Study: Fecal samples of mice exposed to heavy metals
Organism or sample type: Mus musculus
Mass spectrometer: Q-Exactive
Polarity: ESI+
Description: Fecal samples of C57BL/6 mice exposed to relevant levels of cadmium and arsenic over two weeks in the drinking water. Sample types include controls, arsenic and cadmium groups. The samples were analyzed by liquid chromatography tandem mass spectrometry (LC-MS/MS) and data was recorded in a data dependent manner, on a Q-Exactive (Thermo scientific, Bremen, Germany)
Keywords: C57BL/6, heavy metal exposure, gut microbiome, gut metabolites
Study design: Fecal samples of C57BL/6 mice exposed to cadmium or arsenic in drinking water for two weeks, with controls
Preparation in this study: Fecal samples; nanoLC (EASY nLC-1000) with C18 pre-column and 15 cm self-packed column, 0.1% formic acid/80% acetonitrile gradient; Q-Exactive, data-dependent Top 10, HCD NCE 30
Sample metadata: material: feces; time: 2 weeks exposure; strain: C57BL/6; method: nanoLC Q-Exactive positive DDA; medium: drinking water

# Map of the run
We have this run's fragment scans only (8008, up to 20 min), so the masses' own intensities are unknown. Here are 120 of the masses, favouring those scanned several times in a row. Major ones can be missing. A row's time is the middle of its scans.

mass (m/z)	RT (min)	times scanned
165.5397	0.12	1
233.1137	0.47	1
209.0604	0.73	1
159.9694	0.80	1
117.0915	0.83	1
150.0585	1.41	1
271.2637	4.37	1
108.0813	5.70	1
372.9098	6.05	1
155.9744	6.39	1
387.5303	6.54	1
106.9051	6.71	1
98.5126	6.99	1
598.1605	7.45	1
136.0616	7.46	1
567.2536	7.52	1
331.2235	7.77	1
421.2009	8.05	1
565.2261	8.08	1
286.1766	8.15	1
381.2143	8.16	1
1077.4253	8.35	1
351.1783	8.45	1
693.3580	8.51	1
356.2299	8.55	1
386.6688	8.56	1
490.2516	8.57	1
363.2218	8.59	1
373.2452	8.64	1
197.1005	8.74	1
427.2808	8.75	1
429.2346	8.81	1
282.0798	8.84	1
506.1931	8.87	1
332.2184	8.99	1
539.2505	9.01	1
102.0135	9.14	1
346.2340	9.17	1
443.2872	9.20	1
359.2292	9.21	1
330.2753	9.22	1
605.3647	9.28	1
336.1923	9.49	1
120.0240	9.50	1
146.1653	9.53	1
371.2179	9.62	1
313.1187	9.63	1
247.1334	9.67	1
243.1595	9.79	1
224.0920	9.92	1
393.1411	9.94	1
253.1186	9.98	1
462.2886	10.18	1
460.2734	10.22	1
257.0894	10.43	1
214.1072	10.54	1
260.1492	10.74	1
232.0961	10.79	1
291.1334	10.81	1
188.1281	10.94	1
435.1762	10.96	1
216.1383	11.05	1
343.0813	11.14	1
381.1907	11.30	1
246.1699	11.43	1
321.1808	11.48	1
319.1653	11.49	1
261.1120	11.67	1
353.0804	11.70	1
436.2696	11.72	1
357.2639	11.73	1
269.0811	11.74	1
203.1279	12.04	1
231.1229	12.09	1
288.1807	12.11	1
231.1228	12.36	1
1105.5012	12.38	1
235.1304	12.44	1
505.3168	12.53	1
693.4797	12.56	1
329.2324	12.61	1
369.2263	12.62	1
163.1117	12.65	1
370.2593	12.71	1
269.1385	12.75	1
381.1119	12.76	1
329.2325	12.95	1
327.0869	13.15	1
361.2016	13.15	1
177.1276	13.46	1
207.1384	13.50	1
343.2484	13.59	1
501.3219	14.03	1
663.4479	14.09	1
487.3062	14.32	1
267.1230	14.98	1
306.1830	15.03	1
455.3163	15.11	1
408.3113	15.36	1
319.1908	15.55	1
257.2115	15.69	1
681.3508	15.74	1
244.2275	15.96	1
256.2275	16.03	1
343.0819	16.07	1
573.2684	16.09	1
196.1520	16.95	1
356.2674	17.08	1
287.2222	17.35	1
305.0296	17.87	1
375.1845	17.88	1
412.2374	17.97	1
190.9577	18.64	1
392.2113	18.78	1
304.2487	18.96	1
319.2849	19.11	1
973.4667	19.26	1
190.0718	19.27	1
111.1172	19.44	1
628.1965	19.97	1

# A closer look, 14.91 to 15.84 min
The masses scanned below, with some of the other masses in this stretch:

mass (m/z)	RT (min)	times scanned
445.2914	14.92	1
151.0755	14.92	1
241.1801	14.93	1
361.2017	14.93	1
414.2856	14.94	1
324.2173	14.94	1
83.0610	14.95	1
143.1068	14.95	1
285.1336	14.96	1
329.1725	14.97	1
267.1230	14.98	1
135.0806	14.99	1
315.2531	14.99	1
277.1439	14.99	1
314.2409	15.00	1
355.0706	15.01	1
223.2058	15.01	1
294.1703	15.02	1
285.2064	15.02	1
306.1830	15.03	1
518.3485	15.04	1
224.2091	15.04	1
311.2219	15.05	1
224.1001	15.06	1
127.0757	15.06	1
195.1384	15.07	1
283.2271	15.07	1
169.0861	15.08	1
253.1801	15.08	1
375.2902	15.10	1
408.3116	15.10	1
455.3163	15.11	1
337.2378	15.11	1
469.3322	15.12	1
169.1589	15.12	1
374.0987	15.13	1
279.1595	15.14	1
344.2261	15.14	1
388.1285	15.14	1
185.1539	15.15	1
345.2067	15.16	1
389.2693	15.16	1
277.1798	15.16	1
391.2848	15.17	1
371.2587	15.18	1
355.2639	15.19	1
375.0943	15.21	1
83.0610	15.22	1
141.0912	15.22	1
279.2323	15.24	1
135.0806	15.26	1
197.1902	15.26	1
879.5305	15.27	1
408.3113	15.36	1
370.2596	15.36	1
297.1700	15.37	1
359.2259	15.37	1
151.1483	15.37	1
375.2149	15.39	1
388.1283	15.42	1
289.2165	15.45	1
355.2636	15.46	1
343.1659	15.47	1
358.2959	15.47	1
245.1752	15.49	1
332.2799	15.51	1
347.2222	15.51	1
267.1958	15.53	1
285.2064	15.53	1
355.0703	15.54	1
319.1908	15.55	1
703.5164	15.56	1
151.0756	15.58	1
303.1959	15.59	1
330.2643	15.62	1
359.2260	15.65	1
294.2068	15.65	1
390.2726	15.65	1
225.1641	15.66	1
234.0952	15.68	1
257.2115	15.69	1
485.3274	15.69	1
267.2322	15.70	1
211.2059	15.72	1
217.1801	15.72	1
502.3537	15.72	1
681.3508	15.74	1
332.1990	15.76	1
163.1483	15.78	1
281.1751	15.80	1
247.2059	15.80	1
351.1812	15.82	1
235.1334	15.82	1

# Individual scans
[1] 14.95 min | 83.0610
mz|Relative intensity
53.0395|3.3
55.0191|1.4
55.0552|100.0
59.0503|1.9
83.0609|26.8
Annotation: Likely formula C4H6N2 ([M+H]+, ion C4H7N2+).

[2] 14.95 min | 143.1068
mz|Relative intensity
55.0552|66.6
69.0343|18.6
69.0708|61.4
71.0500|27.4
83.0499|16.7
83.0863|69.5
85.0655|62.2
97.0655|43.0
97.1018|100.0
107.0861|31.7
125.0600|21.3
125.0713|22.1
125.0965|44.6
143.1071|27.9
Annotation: Likely formula C8H14O2 ([M+H]+, ion C8H15O2+). Estimated probability 0.83.
Peak assignments: 55.0552 = C4H7+ loss of C4H8O2; 69.0343 = C4H5O+ loss of C4H10O; 69.0708 = C5H9+ loss of C3H6O2; 71.0500 = C4H7O+ loss of C4H8O; 83.0499 = C5H7O+ loss of C3H8O; 83.0863 = C6H11+ loss of C2H4O2; 85.0655 = C5H9O+ loss of C3H6O; 97.0655 = C6H9O+ loss of C2H6O; 97.1018 = C7H13+ loss of CH2O2; 107.0861 = C8H11+ loss of 2 H2O; 125.0965 = C8H13O+ loss of H2O; 143.1071 = precursor

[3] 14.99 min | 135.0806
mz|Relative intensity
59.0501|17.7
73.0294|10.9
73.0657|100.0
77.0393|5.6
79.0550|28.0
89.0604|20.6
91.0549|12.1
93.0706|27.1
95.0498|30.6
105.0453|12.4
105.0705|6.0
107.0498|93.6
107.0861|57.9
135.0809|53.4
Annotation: The ion is C9H11O+. Estimated probability 1.00.
Peak assignments: 59.0501 = C3H7O+ loss of C6H4; 77.0393 = C6H5+ loss of C3H6O; 79.0550 = C6H7+ loss of C3H4O; 91.0549 = C7H7+ loss of C2H4O; 93.0706 = C7H9+ loss of C2H2O; 95.0498 = C6H7O+ loss of C3H4; 105.0705 = C8H9+ loss of CH2O; 107.0498 = C7H7O+ loss of C2H4; 107.0861 = C8H11+ loss of CO; 135.0809 = precursor

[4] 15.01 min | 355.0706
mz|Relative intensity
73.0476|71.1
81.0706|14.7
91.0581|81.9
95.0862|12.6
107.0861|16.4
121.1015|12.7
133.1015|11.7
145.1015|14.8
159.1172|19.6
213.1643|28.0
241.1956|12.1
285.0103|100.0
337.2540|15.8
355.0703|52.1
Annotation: Small ions: 145.1015 C11H13+, 133.1015 C10H13+, 121.1015 C9H13+, 107.0861 C8H11+, 95.0862 C7H11+, 81.0706 C6H9+. No confident formula. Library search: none.

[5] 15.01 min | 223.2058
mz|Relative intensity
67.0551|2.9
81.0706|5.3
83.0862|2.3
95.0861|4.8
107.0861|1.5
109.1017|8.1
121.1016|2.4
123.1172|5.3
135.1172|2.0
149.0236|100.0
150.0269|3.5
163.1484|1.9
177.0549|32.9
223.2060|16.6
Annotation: The ion is C15H27O+. Much of the strong signal is not assigned to this ion.

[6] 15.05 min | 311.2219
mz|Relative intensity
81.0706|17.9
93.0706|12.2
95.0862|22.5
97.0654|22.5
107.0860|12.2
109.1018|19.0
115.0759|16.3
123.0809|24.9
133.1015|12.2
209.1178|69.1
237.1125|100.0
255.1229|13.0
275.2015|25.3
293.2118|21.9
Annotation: The ion is C18H31O4+. Estimated probability 0.99.
Peak assignments: 81.0706 = C6H9+; 93.0706 = C7H9+; 95.0862 = C7H11+; 97.0654 = C6H9O+; 107.0860 = C8H11+; 109.1018 = C8H13+; 115.0759 = C6H11O2+ loss of C12H20O2; 123.0809 = C8H11O+ loss of C10H20O3; 133.1015 = C10H13+ loss of C8H18O4; 209.1178 = C12H17O3+ loss of C6H14O; 275.2015 = C18H27O2+ loss of 2 H2O; 293.2118 = C18H29O3+ loss of H2O

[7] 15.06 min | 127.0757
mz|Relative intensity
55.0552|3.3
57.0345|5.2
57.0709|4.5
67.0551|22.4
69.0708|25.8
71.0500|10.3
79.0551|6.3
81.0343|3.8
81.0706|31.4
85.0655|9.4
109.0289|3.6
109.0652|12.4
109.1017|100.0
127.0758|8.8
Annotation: Likely formula C7H10O2 ([M+H]+, ion C7H11O2+). Estimated probability 0.88.
Peak assignments: 57.0345 = C3H5O+ loss of C4H6O; 57.0709 = C4H9+ loss of C3H2O2; 67.0551 = C5H7+ loss of C2H4O2; 69.0708 = C5H9+ loss of C2H2O2; 71.0500 = C4H7O+ loss of C3H4O; 79.0551 = C6H7+ loss of CH4O2; 81.0706 = C6H9+ loss of CH2O2; 85.0655 = C5H9O+ loss of C2H2O; 109.0652 = C7H9O+ loss of H2O; 127.0758 = precursor

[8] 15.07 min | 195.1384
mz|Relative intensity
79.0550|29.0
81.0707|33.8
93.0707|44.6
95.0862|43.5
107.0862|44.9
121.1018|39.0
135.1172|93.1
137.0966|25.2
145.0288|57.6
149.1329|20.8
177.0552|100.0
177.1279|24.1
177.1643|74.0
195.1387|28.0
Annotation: The ion is C12H19O2+. Estimated probability 1.00.
Peak assignments: 79.0550 = C6H7+ loss of C6H12O2; 81.0707 = C6H9+ loss of C6H10O2; 93.0707 = C7H9+ loss of C5H10O2; 95.0862 = C7H11+ loss of C5H8O2; 107.0862 = C8H11+ loss of C4H8O2; 121.1018 = C9H13+ loss of C3H6O2; 135.1172 = C10H15+ loss of C2H4O2; 137.0966 = C9H13O+ loss of C3H6O; 149.1329 = C11H17+ loss of CH2O2; 177.1279 = C12H17O+ loss of H2O; 195.1387 = precursor

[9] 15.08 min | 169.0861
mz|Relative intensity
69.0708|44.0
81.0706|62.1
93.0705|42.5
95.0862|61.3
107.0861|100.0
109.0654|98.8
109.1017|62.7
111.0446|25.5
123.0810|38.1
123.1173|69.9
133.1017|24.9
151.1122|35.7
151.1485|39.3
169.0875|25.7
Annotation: Likely formula C9H12O3 ([M+H]+, ion C9H13O3+). Estimated probability 0.78.
Peak assignments: 69.0708 = C5H9+ loss of C4H4O3; 81.0706 = C6H9+ loss of C3H4O3; 93.0705 = C7H9+ loss of C2H4O3; 95.0862 = C7H11+ loss of C2H2O3; 107.0861 = C8H11+ loss of CH2O3; 109.0654 = C7H9O+ loss of C2H4O2; 111.0446 = C6H7O2+ loss of C3H6O; 123.0810 = C8H11O+ loss of CH2O2; 169.0875 = precursor

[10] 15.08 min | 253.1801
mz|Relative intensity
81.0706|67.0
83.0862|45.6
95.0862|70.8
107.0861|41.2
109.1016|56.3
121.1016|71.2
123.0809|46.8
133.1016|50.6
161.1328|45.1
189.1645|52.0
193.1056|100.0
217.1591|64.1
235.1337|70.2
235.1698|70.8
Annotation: The ion is C15H25O3+. Estimated probability 0.99.
Peak assignments: 81.0706 = C6H9+ loss of C9H16O3; 83.0862 = C6H11+ loss of C9H14O3; 95.0862 = C7H11+ loss of C8H14O3; 107.0861 = C8H11+ loss of C7H14O3; 109.1016 = C8H13+ loss of C7H12O3; 121.1016 = C9H13+ loss of C6H12O3; 123.0809 = C8H11O+ loss of C7H14O2; 133.1016 = C10H13+ loss of C5H12O3; 161.1328 = C12H17+ loss of C3H8O3; 189.1645 = C14H21+ loss of CH2O2 + H2O; 217.1591 = C15H21O+ loss of 2 H2O; 235.1698 = C15H23O2+ loss of H2O

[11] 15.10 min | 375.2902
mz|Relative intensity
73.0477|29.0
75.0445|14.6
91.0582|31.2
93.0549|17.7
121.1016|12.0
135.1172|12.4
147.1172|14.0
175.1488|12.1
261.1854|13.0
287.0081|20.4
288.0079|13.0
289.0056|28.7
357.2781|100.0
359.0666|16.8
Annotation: The ion is C24H39O3+.

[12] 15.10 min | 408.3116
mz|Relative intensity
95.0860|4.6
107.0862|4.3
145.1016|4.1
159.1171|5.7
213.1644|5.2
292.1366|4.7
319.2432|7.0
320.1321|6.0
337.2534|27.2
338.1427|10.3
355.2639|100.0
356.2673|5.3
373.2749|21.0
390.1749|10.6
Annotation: Tentatively 7alpha-hydroxy-3-oxo-5beta-cholan-24-oate, CC(CCC(=O)O)C1CCC2C3C(O)CC4CC(=O)CCC4(C)C3CCC12C or a related isomer (C24H38O4, [M+NH4]+). Estimated probability 0.67. Class: Steroids and steroid derivatives.
Peak assignments: 95.0860 = C7H11+; 107.0862 = C8H11+; 145.1016 = C11H13+; 159.1171 = C12H15+; 213.1644 = C16H21+; 319.2432 = C24H31+; 337.2534 = C24H33O+; 355.2639 = C24H35O2+ loss of 2 H2O + NH3; 373.2749 = C24H37O3+ loss of H2O + NH3

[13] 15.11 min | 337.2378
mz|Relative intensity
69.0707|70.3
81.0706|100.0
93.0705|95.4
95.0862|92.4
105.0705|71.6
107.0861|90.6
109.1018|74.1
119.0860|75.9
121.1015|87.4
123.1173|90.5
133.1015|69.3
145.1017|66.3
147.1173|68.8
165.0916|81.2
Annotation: The ion is C20H33O4+. This scan alone may not settle the call. Estimated probability 0.98.
Peak assignments: 69.0707 = C5H9+; 81.0706 = C6H9+; 93.0705 = C7H9+; 95.0862 = C7H11+; 105.0705 = C8H9+; 107.0861 = C8H11+; 109.1018 = C8H13+; 119.0860 = C9H11+; 121.1015 = C9H13+; 123.1173 = C9H15+; 133.1015 = C10H13+; 145.1017 = C11H13+ loss of C9H20O4; 147.1173 = C11H15+ loss of C9H18O4; 165.0916 = C10H13O2+ loss of C10H20O2

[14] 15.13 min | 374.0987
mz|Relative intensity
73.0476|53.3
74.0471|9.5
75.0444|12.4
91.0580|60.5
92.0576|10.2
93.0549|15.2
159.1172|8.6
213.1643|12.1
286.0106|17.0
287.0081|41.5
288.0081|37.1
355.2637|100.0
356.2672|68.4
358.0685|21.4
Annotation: Small ions: 159.1172 C12H15+, 93.0549 C3H9O3+, 75.0444 C3H7O2+. No confident formula. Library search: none.

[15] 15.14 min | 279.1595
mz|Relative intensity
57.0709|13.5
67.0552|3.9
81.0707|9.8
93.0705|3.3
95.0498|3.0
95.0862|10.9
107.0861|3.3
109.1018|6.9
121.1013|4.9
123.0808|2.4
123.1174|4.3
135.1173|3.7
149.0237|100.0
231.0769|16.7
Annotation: Likely formula C16H22O4 ([M+H]+, ion C16H23O4+). Estimated probability 1.00. Class: Benzene and substituted derivatives.
Peak assignments: 57.0709 = C4H9+; 81.0707 = C6H9+ loss of C10H14O4; 95.0862 = C7H11+ loss of C9H12O4; 109.1018 = C8H13+ loss of C8H10O4; 121.1013 = C9H13+ loss of C7H10O4; 123.1174 = C9H15+ loss of C7H8O4; 149.0237 = C8H5O3+ loss of C8H18O
Candidates for C16H22O4 [M+H]+, with the chance of each: 0.17 Dibutyl phthalate, CCCCOC(=O)c1ccccc1C(=O)OCCCC; 0.06 Diisobutyl phthalate, CC(C)COC(=O)c1ccccc1C(=O)OCC(C)C; 0.77 something else

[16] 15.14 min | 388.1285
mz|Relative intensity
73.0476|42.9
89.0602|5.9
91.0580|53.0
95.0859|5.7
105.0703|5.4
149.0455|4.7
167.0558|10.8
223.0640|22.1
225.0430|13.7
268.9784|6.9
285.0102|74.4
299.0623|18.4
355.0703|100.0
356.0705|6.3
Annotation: Likely siloxane background ion. Estimated probability 0.95.

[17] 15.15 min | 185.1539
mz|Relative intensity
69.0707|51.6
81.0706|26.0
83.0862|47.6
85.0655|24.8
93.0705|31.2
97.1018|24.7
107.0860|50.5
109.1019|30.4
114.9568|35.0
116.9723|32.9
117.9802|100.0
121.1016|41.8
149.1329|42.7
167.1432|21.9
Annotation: Likely formula C11H20O2 ([M+H]+, ion C11H21O2+). Estimated probability 0.95.
Peak assignments: 69.0707 = C5H9+ loss of C6H12O2; 81.0706 = C6H9+ loss of C5H12O2; 83.0862 = C6H11+ loss of C5H10O2; 85.0655 = C5H9O+ loss of C6H12O; 93.0705 = C7H9+; 97.1018 = C7H13+ loss of C4H8O2; 107.0860 = C8H11+; 109.1019 = C8H13+ loss of C3H8O2; 121.1016 = C9H13+; 149.1329 = C11H17+ loss of 2 H2O; 167.1432 = C11H19O+ loss of H2O

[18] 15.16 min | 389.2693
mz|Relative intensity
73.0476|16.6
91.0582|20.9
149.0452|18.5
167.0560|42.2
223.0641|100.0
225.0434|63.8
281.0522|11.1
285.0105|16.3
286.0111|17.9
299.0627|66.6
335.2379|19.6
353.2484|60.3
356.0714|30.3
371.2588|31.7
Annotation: Neutral losses: H2O to 371.2588, 2 H2O to 353.2484, 3 H2O to 335.2379. Small ions: 149.0452 C5H9O5+. No confident formula. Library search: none.

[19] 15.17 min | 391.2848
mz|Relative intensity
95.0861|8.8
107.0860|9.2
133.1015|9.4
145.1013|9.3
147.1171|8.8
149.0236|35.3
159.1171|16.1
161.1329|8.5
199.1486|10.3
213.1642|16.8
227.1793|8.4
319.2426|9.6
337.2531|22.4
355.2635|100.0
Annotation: Likely 12-Ketolithocholic acid, CC(CCC(=O)O)C1CCC2C3CCC4CC(O)CCC4(C)C3CC(=O)C12C or a close isomer (C24H38O4, [M+H]+). Estimated probability 0.73. Class: Steroids and steroid derivatives.
Peak assignments: 95.0861 = C7H11+; 107.0860 = C8H11+; 133.1015 = C10H13+; 145.1013 = C11H13+; 147.1171 = C11H15+; 149.0236 = C8H5O3+; 159.1171 = C12H15+; 161.1329 = C12H17+; 199.1486 = C15H19+ loss of C9H20O4; 213.1642 = C16H21+ loss of C8H18O4; 319.2426 = C24H31+; 337.2531 = C24H33O+ loss of 3 H2O; 355.2635 = C24H35O2+ loss of 2 H2O
Candidates for C24H38O4 [M+H]+, with the chance of each: 0.28 12-Ketolithocholic acid, CC(CCC(=O)O)C1CCC2C3CCC4CC(O)CCC4(C)C3CC(=O)C12C; 0.12 3beta-Hydroxy-11-oxo-5beta-cholan-24-oic Acid, CC(CCC(=O)O)C1CCC2C3CCC4CC(O)CCC4(C)C3C(=O)CC12C; 0.06 3alpha,7beta-Dihydroxy-5beta-chol-22-en-24-oic Acid, CC(C=CC(=O)O)C1CCC2C3C(O)CC4CC(O)CCC4(C)C3CCC12C; 0.05 7beta-Hydroxy-12-oxo-5beta-cholan-24-oic Acid, CC(CCC(=O)O)C1CCC2C3C(O)CC4CCCCC4(C)C3CC(=O)C12C; 0.49 something else

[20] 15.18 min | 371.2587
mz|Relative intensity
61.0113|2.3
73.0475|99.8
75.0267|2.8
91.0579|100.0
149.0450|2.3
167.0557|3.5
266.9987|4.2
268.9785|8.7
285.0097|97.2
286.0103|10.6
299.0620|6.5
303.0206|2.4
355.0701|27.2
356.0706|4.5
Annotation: Likely siloxane background ion. May be an in-source fragment. Estimated probability 0.95.

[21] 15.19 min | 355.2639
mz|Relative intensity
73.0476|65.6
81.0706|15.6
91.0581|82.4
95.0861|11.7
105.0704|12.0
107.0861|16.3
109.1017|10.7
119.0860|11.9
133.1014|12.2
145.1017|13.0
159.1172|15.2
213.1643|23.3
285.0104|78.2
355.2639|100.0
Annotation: Likely formula C24H38O4 ([M+H-2H2O]+, ion C24H35O2+).

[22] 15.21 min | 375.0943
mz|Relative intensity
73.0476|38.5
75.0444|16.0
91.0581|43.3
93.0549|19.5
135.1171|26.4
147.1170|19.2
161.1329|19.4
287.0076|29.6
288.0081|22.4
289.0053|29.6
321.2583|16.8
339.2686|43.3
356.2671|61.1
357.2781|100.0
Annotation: Small ions: 161.1329 C12H17+, 147.1170 C11H15+, 135.1171 C10H15+, 93.0549 C3H9O3+, 75.0444 C3H7O2+. No confident formula. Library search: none.

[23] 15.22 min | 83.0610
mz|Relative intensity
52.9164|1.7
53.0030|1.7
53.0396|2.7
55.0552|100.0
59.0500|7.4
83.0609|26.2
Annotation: Likely formula C4H6N2 ([M+H]+, ion C4H7N2+).

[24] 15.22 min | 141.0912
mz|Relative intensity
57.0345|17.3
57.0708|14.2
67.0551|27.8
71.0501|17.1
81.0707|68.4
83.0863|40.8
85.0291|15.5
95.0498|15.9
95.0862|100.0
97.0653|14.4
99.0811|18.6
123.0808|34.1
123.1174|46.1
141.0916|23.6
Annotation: Likely formula C8H12O2 ([M+H]+, ion C8H13O2+). Estimated probability 0.81.
Peak assignments: 57.0345 = C3H5O+ loss of C5H8O; 57.0708 = C4H9+ loss of C4H4O2; 67.0551 = C5H7+ loss of C3H6O2; 71.0501 = C4H7O+ loss of C4H6O; 81.0707 = C6H9+ loss of C2H4O2; 83.0863 = C6H11+ loss of C2H2O2; 85.0291 = C4H5O2+ loss of C4H8; 95.0498 = C6H7O+ loss of C2H6O; 95.0862 = C7H11+ loss of CH2O2; 97.0653 = C6H9O+ loss of C2H4O; 99.0811 = C6H11O+ loss of C2H2O; 123.0808 = C8H11O+ loss of H2O; 141.0916 = precursor

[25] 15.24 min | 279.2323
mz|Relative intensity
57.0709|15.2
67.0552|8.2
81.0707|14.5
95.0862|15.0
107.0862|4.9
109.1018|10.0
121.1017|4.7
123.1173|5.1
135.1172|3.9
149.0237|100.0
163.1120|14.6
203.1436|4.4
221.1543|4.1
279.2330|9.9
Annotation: The ion is C18H31O2+. Much of the strong signal is not assigned to this ion.

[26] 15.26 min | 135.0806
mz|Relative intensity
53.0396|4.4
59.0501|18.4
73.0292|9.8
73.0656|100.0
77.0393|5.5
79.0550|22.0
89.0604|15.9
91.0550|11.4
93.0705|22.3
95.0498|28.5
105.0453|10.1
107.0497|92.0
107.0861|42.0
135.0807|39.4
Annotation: The ion is C9H11O+. Estimated probability 1.00.
Peak assignments: 53.0396 = C4H5+ loss of C5H6O; 59.0501 = C3H7O+ loss of C6H4; 77.0393 = C6H5+ loss of C3H6O; 79.0550 = C6H7+ loss of C3H4O; 91.0550 = C7H7+ loss of C2H4O; 93.0705 = C7H9+ loss of C2H2O; 95.0498 = C6H7O+ loss of C3H4; 107.0497 = C7H7O+ loss of C2H4; 107.0861 = C8H11+ loss of CO; 135.0807 = precursor
Candidates for C9H10O [M+H]+, with the chance of each: 0.09 Cinnamic alcohol, OCC=Cc1ccccc1; 0.06 Allyl phenyl ether, C=CCOc1ccccc1; 0.85 something else

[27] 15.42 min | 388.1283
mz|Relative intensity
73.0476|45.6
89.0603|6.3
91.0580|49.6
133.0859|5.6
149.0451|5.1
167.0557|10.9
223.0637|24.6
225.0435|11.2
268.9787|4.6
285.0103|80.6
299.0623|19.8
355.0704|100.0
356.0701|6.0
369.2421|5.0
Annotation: Likely siloxane background ion. Estimated probability 0.95.

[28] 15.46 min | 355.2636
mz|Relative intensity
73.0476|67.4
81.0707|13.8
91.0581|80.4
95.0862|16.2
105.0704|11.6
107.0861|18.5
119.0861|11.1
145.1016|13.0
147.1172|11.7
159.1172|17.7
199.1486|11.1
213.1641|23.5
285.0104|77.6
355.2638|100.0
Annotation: Likely formula C24H38O4 ([M+H-2H2O]+, ion C24H35O2+).

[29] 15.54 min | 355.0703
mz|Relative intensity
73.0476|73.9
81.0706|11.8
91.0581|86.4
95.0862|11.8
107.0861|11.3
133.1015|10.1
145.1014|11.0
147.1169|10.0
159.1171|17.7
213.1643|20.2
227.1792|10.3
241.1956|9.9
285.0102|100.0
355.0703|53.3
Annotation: Likely siloxane background ion. Estimated probability 0.95.

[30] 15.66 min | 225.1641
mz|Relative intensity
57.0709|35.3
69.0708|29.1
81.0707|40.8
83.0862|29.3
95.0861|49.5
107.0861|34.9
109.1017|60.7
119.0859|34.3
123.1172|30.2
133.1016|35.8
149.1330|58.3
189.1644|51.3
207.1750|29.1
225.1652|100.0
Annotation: Tentative composition C17H21+. Estimated probability 0.78.
Peak assignments: 57.0709 = C4H9+ loss of C13H12; 69.0708 = C5H9+ loss of C12H12; 81.0707 = C6H9+ loss of C11H12; 83.0862 = C6H11+ loss of C11H10; 95.0861 = C7H11+ loss of C10H10; 107.0861 = C8H11+ loss of C9H10; 109.1017 = C8H13+ loss of C9H8; 119.0859 = C9H11+ loss of C8H10; 123.1172 = C9H15+ loss of C8H6; 133.1016 = C10H13+ loss of C7H8; 149.1330 = C11H17+ loss of C6H4; 225.1652 = precursor

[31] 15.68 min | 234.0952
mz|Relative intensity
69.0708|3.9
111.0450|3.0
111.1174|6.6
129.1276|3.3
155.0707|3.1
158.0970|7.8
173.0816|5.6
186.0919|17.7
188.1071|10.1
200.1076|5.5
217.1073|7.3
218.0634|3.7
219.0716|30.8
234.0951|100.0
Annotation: Likely formula C13H15NOS ([M+H]+, ion C13H16NOS+). Estimated probability 0.85.
Peak assignments: 69.0708 = C5H9+ loss of C8H7NOS; 158.0970 = C11H12N+ loss of C2H4OS; 186.0919 = C12H12NO+ loss of CH4S; 188.1071 = C12H14NO+ loss of CH2S; 200.1076 = C13H14NO+ loss of H2S; 218.0634 = C12H12NOS+ loss of CH4; 219.0716 = C12H13NOS+•; 234.0951 = precursor

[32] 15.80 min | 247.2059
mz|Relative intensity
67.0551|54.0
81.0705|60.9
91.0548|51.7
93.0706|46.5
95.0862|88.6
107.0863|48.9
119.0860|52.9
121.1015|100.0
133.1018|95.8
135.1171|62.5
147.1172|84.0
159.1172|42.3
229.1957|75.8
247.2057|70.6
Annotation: The ion is C17H27O+. Estimated probability 1.00.
Peak assignments: 67.0551 = C5H7+ loss of C12H20O; 81.0705 = C6H9+ loss of C11H18O; 91.0548 = C7H7+ loss of C10H20O; 93.0706 = C7H9+ loss of C10H18O; 95.0862 = C7H11+ loss of C10H16O; 107.0863 = C8H11+ loss of C9H16O; 119.0860 = C9H11+ loss of C8H16O; 121.1015 = C9H13+ loss of C8H14O; 133.1018 = C10H13+ loss of C7H14O; 135.1171 = C10H15+ loss of C7H12O; 147.1172 = C11H15+ loss of C6H12O; 159.1172 = C12H15+ loss of C5H12O; 229.1957 = C17H25+ loss of H2O; 247.2057 = precursor

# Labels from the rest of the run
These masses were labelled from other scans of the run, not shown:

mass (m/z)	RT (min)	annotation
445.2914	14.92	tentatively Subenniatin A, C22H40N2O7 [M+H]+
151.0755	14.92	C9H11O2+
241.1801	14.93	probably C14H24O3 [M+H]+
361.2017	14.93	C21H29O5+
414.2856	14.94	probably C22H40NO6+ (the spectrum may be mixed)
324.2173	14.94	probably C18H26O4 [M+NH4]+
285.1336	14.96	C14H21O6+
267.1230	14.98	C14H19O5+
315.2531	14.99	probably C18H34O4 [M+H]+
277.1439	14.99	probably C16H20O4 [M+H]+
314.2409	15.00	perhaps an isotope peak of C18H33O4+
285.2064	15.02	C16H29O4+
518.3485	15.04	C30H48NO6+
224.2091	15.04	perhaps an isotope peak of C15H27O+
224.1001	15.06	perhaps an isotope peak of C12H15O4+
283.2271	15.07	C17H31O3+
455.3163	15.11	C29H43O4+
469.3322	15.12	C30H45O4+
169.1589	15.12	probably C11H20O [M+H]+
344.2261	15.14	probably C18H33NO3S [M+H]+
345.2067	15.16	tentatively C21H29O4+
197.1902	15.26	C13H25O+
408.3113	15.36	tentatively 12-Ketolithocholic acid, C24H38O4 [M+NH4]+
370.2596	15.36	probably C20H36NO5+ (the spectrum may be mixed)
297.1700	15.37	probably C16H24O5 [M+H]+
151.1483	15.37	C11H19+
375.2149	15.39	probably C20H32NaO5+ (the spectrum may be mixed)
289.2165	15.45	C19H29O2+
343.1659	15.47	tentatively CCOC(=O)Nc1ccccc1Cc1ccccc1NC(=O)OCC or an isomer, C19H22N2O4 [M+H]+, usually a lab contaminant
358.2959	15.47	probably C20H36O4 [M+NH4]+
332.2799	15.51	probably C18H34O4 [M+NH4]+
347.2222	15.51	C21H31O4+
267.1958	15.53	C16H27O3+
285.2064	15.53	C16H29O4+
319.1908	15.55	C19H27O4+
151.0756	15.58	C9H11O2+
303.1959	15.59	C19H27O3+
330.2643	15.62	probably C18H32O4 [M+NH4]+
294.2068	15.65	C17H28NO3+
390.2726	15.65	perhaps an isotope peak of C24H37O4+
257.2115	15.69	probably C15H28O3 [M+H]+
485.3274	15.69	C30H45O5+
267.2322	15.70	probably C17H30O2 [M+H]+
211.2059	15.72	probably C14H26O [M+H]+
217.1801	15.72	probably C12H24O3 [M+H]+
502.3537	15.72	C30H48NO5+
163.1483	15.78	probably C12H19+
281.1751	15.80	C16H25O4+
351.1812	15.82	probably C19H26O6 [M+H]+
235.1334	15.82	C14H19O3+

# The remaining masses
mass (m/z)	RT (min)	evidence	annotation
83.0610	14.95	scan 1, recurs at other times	probably C4H6N2 [M+H]+ (perhaps background, or a peak's tail)
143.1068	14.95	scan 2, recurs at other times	probably C8H14O2 [M+H]+ (perhaps background, or a peak's tail)
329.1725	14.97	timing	probably [M+Na]+ of the molecule that gives 324.2173 (C18H26O4)
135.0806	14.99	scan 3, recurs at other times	C9H11O+ (perhaps background, or a peak's tail)
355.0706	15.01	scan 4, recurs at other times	not assigned (perhaps background, or a peak's tail)
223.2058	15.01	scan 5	probably C15H27O+ (the spectrum may be mixed)
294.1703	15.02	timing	probably [M+NH4]+ of the molecule that gives 277.1439 (C16H20O4)
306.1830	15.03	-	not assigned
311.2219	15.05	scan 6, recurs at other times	C18H31O4+ (perhaps background, or a peak's tail)
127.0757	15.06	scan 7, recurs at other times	probably C7H10O2 [M+H]+ (perhaps background, or a peak's tail)
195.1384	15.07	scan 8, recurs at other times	C12H19O2+ (perhaps background, or a peak's tail)
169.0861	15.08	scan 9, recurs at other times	probably C9H12O3 [M+H]+ (perhaps background, or a peak's tail)
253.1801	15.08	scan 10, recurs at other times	C15H25O3+ (perhaps background, or a peak's tail)
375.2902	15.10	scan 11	probably C24H39O3+
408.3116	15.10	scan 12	tentatively 7alpha-hydroxy-3-oxo-5beta-cholan-24-oate or an isomer, C24H38O4 [M+NH4]+
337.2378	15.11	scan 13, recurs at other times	probably C20H33O4+ (perhaps background, or a peak's tail)
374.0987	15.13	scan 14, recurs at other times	not assigned (perhaps background, or a peak's tail)
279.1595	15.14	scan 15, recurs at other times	probably C16H22O4 [M+H]+ (perhaps background, or a peak's tail)
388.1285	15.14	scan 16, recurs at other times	probably a siloxane background ion (perhaps background, or a peak's tail)
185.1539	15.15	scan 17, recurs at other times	probably C11H20O2 [M+H]+ (perhaps background, or a peak's tail)
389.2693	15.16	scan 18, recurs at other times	not assigned (perhaps background, or a peak's tail)
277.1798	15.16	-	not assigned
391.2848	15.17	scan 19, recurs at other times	likely 12-Ketolithocholic acid or an isomer, C24H38O4 [M+H]+ (perhaps background, or a peak's tail)
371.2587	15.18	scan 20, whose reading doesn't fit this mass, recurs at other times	not assigned (perhaps background, or a peak's tail)
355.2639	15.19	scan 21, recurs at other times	probably C24H38O4 [M+H-2H2O]+ (perhaps background, or a peak's tail)
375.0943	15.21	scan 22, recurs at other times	not assigned (perhaps background, or a peak's tail)
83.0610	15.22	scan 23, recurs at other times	probably C4H6N2 [M+H]+ (perhaps background, or a peak's tail)
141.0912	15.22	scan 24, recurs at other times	probably C8H12O2 [M+H]+ (perhaps background, or a peak's tail)
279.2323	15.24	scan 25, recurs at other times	probably C18H31O2+ (the spectrum may be mixed) (perhaps background, or a peak's tail)
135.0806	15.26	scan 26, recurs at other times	C9H11O+ (perhaps background, or a peak's tail)
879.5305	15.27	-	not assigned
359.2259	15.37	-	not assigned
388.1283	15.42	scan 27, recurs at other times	probably a siloxane background ion (perhaps background, or a peak's tail)
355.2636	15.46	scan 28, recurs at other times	probably C24H38O4 [M+H-2H2O]+ (perhaps background, or a peak's tail)
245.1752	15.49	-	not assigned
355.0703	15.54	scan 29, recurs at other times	probably a siloxane background ion (perhaps background, or a peak's tail)
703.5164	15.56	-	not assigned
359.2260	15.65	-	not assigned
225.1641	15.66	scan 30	tentatively C17H21+
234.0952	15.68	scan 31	probably C13H15NOS [M+H]+
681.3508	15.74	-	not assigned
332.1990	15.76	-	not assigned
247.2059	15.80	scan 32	C17H27O+

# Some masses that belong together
- At 14.94 min, 2 masses probably come from one molecule, C18H26O4: 324.2173 [M+NH4]+ and 329.1725 [M+Na]+.
- At 14.99 min, 2 masses probably come from one molecule, C16H20O4: 277.1439 [M+H]+ and 294.1703 [M+NH4]+.